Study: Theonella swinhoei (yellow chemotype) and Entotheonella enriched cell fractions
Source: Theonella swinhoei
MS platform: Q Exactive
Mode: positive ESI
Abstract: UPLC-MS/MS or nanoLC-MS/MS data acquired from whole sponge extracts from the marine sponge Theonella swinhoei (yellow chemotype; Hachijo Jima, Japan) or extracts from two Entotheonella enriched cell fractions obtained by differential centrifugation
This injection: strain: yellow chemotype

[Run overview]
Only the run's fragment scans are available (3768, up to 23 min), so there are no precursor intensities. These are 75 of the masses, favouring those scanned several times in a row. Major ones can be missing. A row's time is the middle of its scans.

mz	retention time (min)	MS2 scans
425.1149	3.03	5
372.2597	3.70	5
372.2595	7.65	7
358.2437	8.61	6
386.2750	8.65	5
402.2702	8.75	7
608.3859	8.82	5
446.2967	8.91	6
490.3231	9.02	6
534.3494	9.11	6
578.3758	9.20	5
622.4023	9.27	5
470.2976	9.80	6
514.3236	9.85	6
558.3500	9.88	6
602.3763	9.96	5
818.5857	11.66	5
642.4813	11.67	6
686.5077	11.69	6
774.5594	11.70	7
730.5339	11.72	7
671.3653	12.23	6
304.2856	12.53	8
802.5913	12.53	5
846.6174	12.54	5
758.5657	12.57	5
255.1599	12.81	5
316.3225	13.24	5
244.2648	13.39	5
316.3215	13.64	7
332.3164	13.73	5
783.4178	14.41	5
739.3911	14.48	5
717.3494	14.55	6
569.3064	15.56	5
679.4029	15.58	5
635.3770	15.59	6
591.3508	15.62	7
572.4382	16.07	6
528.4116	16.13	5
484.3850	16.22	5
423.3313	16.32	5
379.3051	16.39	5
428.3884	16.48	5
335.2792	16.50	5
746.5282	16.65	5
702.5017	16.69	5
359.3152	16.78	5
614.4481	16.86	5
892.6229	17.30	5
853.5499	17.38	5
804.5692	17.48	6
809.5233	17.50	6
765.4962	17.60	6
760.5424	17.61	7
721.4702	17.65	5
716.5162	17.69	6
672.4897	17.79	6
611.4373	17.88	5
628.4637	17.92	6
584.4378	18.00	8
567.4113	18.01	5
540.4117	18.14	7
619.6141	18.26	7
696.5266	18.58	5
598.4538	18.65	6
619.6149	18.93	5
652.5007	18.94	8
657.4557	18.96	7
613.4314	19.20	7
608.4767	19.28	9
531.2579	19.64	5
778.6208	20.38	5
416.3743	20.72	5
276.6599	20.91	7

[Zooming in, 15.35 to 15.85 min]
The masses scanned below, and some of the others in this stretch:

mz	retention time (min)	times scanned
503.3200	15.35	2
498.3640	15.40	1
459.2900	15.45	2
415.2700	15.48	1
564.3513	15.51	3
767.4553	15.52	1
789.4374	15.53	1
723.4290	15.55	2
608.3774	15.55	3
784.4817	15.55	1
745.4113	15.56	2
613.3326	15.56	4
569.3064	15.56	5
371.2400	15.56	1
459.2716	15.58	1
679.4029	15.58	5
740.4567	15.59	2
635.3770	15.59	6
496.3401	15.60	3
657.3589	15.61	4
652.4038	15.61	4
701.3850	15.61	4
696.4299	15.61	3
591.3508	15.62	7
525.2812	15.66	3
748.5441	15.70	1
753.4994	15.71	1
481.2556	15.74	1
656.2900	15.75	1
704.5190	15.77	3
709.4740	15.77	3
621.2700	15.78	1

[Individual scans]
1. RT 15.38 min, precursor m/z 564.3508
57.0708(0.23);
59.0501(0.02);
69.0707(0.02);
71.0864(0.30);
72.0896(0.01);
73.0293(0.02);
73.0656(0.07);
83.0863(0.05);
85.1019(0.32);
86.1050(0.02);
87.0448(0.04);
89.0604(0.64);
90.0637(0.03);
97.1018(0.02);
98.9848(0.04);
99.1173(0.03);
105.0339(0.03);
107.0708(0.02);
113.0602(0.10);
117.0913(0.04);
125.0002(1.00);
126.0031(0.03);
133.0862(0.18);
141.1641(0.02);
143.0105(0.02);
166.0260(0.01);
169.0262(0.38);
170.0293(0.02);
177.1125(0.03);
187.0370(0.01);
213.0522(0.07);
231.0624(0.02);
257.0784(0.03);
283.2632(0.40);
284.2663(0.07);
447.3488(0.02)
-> C24H55NO11P+; most likely C24H51O11P as [M+NH4]+. No structure assigned.
Assigned peaks: m/z 57.0708 C4H9+; m/z 71.0864 C5H11+; m/z 73.0656 C4H9O+; m/z 83.0863 C6H11+; m/z 85.1019 C6H13+; m/z 87.0448 C4H7O2+; m/z 89.0604 C4H9O2+; m/z 98.9848 H4O4P+; m/z 113.0602 C6H9O2+; m/z 125.0002 C2H6O4P+; m/z 169.0262 C4H10O5P+; m/z 213.0522 C6H14O6P+; m/z 283.2632 C18H35O2+
Possible structures for C24H51O11P [M+NH4]+ (probability): CCCCCCCCCCOCCOCCOCCOCCOCCOCCOCCOP(=O)(O)O (in silico): 0.17; other: 0.83

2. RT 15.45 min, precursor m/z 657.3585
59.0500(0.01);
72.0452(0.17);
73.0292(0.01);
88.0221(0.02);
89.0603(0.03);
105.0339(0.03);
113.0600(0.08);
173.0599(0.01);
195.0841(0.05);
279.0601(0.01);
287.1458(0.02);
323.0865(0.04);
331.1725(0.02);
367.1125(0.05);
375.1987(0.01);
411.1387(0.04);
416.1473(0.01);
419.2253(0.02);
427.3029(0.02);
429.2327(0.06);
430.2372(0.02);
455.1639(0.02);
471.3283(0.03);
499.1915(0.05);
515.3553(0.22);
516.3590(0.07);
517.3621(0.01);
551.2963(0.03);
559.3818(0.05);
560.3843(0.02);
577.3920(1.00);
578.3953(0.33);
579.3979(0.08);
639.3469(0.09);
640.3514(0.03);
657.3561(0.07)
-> Mass differences fit HPO3 to 577.3920. By mass alone: 72.0452 C3H6NO+.

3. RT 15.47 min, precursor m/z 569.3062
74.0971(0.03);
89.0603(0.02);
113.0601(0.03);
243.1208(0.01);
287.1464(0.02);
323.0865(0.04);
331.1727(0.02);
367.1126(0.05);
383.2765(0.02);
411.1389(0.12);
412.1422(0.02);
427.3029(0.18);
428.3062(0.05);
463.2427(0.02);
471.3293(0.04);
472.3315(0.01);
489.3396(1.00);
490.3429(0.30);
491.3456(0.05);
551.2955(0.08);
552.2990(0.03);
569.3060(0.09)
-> Appears at about the same time as scan 1, and the two masses fit one molecule, C24H51O11P, as [M+NH4]+ there and [M+Na]+ here. That would make the ion C24H51NaO11P+.
Assigned peaks: m/z 367.1126 C12H25NaO9P+; m/z 411.1389 C14H29NaO10P+; m/z 427.3029 C22H44NaO6+; m/z 471.3293 C24H48NaO7+; m/z 489.3396 C24H50NaO8+; m/z 551.2955 C24H49NaO10P+; m/z 569.3060 precursor
Possible structures for C24H51O11P [M+Na]+ (probability): CCCCCCCCCCOCCOCCOCCOCCOCCOCCOCCOP(=O)(O)O (in silico): 0.16; other: 0.84

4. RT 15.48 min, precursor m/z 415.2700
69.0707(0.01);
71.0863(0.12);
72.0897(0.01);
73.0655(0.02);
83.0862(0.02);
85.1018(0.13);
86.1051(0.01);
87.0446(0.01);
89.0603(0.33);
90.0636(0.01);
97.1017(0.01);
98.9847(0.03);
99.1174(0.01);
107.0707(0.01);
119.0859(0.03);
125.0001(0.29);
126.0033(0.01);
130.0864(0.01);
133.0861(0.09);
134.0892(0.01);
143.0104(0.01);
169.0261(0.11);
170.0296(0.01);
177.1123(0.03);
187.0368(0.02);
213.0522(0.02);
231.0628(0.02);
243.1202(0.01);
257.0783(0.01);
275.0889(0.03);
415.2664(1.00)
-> By mass alone: 119.0859 C9H11+, 89.0603 C4H9O2+, 85.1018 C6H13+, 83.0862 C6H11+, 73.0655 C4H9O+, 71.0863 C5H11+.

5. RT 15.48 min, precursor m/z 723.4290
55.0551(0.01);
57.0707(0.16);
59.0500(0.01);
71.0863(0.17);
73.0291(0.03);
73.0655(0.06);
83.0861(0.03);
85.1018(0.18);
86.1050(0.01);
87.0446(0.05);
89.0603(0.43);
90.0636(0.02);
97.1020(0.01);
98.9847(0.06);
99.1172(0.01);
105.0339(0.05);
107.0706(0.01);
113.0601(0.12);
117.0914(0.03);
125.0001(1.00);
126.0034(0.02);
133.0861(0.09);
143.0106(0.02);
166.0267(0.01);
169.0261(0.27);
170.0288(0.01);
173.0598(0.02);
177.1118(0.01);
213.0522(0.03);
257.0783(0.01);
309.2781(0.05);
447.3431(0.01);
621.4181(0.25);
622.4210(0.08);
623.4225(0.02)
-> By mass alone: 89.0603 C4H9O2+, 85.1018 C6H13+, 73.0655 C4H9O+, 71.0863 C5H11+, 57.0707 C4H9+.

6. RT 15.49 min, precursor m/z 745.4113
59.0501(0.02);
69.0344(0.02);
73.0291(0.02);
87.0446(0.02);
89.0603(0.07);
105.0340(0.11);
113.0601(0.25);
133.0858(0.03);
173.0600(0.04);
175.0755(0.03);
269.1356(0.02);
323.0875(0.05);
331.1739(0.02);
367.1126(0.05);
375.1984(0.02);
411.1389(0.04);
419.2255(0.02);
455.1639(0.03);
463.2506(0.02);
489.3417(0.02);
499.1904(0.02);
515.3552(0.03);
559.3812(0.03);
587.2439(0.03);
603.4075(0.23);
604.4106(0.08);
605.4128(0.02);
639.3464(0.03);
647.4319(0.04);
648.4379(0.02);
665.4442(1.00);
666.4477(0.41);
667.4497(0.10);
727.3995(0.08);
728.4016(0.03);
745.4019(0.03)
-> Mass differences fit HPO3 to 665.4442. By mass alone: 113.0601 C6H9O2+, 89.0603 C4H9O2+.

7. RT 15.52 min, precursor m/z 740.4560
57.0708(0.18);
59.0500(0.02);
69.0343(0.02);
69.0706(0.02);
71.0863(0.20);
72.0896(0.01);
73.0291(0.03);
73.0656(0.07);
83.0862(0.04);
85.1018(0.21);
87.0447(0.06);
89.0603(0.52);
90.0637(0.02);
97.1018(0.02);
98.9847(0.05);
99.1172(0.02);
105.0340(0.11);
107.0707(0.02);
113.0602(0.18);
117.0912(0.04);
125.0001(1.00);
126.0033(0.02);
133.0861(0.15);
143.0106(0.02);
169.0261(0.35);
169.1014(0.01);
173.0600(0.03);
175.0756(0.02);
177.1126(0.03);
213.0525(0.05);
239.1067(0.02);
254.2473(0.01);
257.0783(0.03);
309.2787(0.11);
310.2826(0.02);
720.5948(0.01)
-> By mass alone: 113.0602 C6H9O2+, 89.0603 C4H9O2+, 87.0447 C4H7O2+, 85.1018 C6H13+, 73.0656 C4H9O+, 71.0863 C5H11+, 57.0708 C4H9+. Formula candidates: C37H67NNaO12+, score 0.18.

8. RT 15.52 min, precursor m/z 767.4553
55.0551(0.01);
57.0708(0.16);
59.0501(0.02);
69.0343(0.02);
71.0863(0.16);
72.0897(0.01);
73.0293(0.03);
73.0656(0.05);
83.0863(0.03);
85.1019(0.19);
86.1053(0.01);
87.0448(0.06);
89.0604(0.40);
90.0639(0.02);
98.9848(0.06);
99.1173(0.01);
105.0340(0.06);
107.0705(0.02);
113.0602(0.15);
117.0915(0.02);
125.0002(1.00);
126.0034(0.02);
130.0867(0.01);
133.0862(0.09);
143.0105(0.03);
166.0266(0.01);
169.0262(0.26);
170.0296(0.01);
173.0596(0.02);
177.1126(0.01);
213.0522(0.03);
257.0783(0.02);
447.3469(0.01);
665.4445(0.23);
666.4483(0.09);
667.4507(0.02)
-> By mass alone: 113.0602 C6H9O2+, 89.0604 C4H9O2+, 87.0448 C4H7O2+, 85.1019 C6H13+, 73.0656 C4H9O+, 71.0863 C5H11+, 57.0708 C4H9+.

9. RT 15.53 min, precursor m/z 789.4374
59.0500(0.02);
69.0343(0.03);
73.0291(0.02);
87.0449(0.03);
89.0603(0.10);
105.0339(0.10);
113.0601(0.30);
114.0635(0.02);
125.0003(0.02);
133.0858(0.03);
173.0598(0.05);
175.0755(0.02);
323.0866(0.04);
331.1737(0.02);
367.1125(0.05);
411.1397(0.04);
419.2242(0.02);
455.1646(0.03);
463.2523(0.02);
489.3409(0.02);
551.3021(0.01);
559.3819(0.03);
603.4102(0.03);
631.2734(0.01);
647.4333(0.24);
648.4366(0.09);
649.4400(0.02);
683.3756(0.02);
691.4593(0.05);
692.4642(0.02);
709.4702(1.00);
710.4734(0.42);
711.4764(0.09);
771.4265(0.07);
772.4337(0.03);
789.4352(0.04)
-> Mass differences fit HPO3 to 709.4702. By mass alone: 113.0601 C6H9O2+, 89.0603 C4H9O2+.

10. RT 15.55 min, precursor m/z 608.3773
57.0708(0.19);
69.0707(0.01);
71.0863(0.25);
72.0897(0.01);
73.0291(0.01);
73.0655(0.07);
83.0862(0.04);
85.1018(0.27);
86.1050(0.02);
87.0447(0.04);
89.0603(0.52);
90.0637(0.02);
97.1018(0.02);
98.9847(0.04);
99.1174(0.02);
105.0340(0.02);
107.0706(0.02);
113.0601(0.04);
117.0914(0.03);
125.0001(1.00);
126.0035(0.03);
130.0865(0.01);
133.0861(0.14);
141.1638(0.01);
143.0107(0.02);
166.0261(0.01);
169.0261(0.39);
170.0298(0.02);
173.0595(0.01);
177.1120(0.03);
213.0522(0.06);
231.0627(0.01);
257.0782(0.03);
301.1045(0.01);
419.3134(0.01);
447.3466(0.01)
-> C26H59NO12P+; most likely C26H55O12P as [M+NH4]+. No structure assigned.
Assigned peaks: m/z 57.0708 C4H9+; m/z 71.0863 C5H11+; m/z 73.0655 C4H9O+; m/z 83.0862 C6H11+; m/z 85.1018 C6H13+; m/z 89.0603 C4H9O2+; m/z 98.9847 H4O4P+; m/z 125.0001 C2H6O4P+; m/z 169.0261 C4H10O5P+; m/z 213.0522 C6H14O6P+
Possible structures for C26H55O12P [M+NH4]+ (probability): CCCCCCCCCCOCCOCCOCCOCCOCCOCCOCCOCCOP(=O)(O)O (in silico): 0.14; other: 0.86

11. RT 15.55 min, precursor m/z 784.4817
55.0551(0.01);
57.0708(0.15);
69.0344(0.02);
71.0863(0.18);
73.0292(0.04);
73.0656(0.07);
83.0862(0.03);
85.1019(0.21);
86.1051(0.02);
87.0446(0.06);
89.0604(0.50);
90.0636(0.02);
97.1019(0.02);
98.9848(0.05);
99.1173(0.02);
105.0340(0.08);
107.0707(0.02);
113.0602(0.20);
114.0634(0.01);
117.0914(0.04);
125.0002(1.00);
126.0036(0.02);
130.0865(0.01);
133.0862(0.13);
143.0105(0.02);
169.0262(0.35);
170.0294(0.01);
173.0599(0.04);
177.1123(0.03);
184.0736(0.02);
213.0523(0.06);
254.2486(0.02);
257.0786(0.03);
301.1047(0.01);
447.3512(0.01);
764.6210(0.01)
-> By mass alone: 113.0602 C6H9O2+, 89.0604 C4H9O2+, 87.0446 C4H7O2+, 85.1019 C6H13+, 73.0656 C4H9O+, 71.0863 C5H11+, 57.0708 C4H9+.

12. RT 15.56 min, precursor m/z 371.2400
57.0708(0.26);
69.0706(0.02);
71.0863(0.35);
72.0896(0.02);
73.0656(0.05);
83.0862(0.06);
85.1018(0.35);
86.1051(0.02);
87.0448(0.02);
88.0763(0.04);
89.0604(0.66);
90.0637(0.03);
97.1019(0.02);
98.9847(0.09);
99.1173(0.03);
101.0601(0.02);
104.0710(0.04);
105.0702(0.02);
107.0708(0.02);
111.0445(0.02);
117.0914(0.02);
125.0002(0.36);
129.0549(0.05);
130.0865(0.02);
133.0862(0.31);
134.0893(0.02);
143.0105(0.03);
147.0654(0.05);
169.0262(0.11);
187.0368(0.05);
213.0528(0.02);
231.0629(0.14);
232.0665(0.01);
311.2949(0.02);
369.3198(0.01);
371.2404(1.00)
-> By mass alone: 104.0710 C4H10NO2+, 89.0604 C4H9O2+, 88.0763 C4H10NO+, 85.1018 C6H13+, 83.0862 C6H11+, 73.0656 C4H9O+, 71.0863 C5H11+, 57.0708 C4H9+.

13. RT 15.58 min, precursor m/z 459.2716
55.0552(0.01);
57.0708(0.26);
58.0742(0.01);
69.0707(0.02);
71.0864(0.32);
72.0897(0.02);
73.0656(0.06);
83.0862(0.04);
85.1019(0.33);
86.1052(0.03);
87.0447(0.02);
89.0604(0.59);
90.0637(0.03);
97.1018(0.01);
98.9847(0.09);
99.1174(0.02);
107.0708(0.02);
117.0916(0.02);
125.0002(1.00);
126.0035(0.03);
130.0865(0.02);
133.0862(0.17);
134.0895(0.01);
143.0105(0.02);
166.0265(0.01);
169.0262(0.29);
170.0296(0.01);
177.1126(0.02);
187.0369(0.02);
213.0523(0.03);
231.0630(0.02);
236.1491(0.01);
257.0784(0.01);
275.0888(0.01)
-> Ion formula probably C20H44O9P+.
Assigned peaks: m/z 57.0708 C4H9+; m/z 71.0864 C5H11+; m/z 73.0656 C4H9O+; m/z 83.0862 C6H11+; m/z 85.1019 C6H13+; m/z 89.0604 C4H9O2+; m/z 98.9847 H4O4P+; m/z 125.0002 C2H6O4P+; m/z 169.0262 C4H10O5P+

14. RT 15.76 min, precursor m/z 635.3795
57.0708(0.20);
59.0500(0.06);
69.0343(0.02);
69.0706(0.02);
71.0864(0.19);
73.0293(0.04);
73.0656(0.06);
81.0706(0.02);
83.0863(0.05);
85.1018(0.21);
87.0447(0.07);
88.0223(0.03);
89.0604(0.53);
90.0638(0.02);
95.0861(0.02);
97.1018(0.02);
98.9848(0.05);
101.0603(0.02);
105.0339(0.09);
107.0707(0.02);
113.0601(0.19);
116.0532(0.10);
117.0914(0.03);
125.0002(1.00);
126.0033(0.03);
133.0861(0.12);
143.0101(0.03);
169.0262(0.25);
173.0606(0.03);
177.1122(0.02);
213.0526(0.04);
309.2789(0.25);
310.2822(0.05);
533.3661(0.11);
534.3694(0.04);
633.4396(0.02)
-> By mass alone: 113.0601 C6H9O2+, 89.0604 C4H9O2+, 87.0447 C4H7O2+, 85.1018 C6H13+, 73.0656 C4H9O+, 71.0864 C5H11+, 59.0500 C3H7O+, 57.0708 C4H9+.

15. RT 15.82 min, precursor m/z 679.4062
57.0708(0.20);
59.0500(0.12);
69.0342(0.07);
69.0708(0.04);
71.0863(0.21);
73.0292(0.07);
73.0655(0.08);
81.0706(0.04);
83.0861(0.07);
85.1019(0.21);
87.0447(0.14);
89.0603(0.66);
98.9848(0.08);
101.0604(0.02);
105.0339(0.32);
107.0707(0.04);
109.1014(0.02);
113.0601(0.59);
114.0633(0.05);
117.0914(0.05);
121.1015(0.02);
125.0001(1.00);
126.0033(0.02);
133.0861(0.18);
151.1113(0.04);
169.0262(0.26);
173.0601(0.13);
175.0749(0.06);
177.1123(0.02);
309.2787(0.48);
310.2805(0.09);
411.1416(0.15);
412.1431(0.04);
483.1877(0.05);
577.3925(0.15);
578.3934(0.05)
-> By mass alone: 117.0914 C6H13O2+, 113.0601 C6H9O2+, 89.0603 C4H9O2+, 87.0447 C4H7O2+, 85.1019 C6H13+, 83.0861 C6H11+, 73.0655 C4H9O+, 73.0292 C3H5O2+, 71.0863 C5H11+, 69.0342 C4H5O+, 59.0500 C3H7O+, 57.0708 C4H9+.

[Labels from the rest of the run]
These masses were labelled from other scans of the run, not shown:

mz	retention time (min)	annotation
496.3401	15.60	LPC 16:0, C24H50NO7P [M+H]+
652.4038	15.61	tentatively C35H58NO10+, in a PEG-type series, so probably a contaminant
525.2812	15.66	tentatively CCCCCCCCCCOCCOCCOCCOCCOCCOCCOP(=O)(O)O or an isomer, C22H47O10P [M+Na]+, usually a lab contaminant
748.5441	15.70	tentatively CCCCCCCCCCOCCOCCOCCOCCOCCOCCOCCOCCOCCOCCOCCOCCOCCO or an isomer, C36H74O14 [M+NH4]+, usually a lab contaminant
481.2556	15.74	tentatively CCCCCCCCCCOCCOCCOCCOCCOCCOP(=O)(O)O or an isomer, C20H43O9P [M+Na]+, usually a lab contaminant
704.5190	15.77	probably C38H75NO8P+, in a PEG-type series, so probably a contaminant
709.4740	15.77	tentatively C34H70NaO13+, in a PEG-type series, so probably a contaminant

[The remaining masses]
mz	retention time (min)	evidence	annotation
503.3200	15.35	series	probably an ethoxylated polymer, in a series 44.026 Da apart in neutral mass
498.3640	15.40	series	probably an ethoxylated polymer, in a series 44.026 Da apart in neutral mass
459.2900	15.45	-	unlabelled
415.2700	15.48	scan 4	unlabelled
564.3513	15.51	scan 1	probably C24H51O11P [M+NH4]+, in a PEG-type series, so probably a contaminant
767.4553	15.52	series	probably an ethoxylated polymer, in a series 44.026 Da apart in neutral mass
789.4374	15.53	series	probably an ethoxylated polymer, in a series 44.026 Da apart in neutral mass
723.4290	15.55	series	probably an ethoxylated polymer, in a series 44.026 Da apart in neutral mass
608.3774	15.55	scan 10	probably C26H55O12P [M+NH4]+, in a PEG-type series, so probably a contaminant
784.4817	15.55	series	probably an ethoxylated polymer, in a series 44.026 Da apart in neutral mass
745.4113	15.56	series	probably an ethoxylated polymer, in a series 44.026 Da apart in neutral mass
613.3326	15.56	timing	probably [M+Na]+ of the molecule that gives 608.3774 (C26H55O12P), in a PEG-type series, so probably a contaminant
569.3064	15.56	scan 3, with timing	probably [M+Na]+ of the molecule that gives 564.3513 (C24H51O11P), in a PEG-type series, so probably a contaminant
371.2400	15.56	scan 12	unlabelled
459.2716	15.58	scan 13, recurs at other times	tentatively C20H44O9P+ (perhaps background, or a peak's tail)
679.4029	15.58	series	probably an ethoxylated polymer, in a series 44.026 Da apart in neutral mass
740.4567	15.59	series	probably an ethoxylated polymer, in a series 44.026 Da apart in neutral mass
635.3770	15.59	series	probably an ethoxylated polymer, in a series 44.026 Da apart in neutral mass
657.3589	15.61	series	probably an ethoxylated polymer, in a series 44.026 Da apart in neutral mass
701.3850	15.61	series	probably an ethoxylated polymer, in a series 44.026 Da apart in neutral mass
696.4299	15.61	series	probably an ethoxylated polymer, in a series 44.026 Da apart in neutral mass
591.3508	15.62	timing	probably [M+H]+ of the molecule that gives 608.3774 (C26H55O12P), in a PEG-type series, so probably a contaminant
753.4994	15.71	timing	probably [M+Na]+ of the molecule that gives 748.5441 (C36H74O14), usually a lab contaminant
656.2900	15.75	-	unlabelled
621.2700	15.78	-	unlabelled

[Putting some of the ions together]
- At 15.51 min, 2 masses probably come from one molecule, C24H51O11P, in a PEG-type series, so probably a contaminant: 564.3513 [M+NH4]+ and 569.3064 [M+Na]+.
- At 15.55 min, 3 masses probably come from one molecule, C26H55O12P, in a PEG-type series, so probably a contaminant: 608.3774 [M+NH4]+, 591.3508 [M+H]+ and 613.3326 [M+Na]+.
- At 15.70 min, 2 masses probably come from one molecule, tentatively CCCCCCCCCCOCCOCCOCCOCCOCCOCCOCCOCCOCCOCCOCCOCCOCCO or an isomer (C36H74O14), usually a lab contaminant: 748.5441 [M+NH4]+ and 753.4994 [M+Na]+.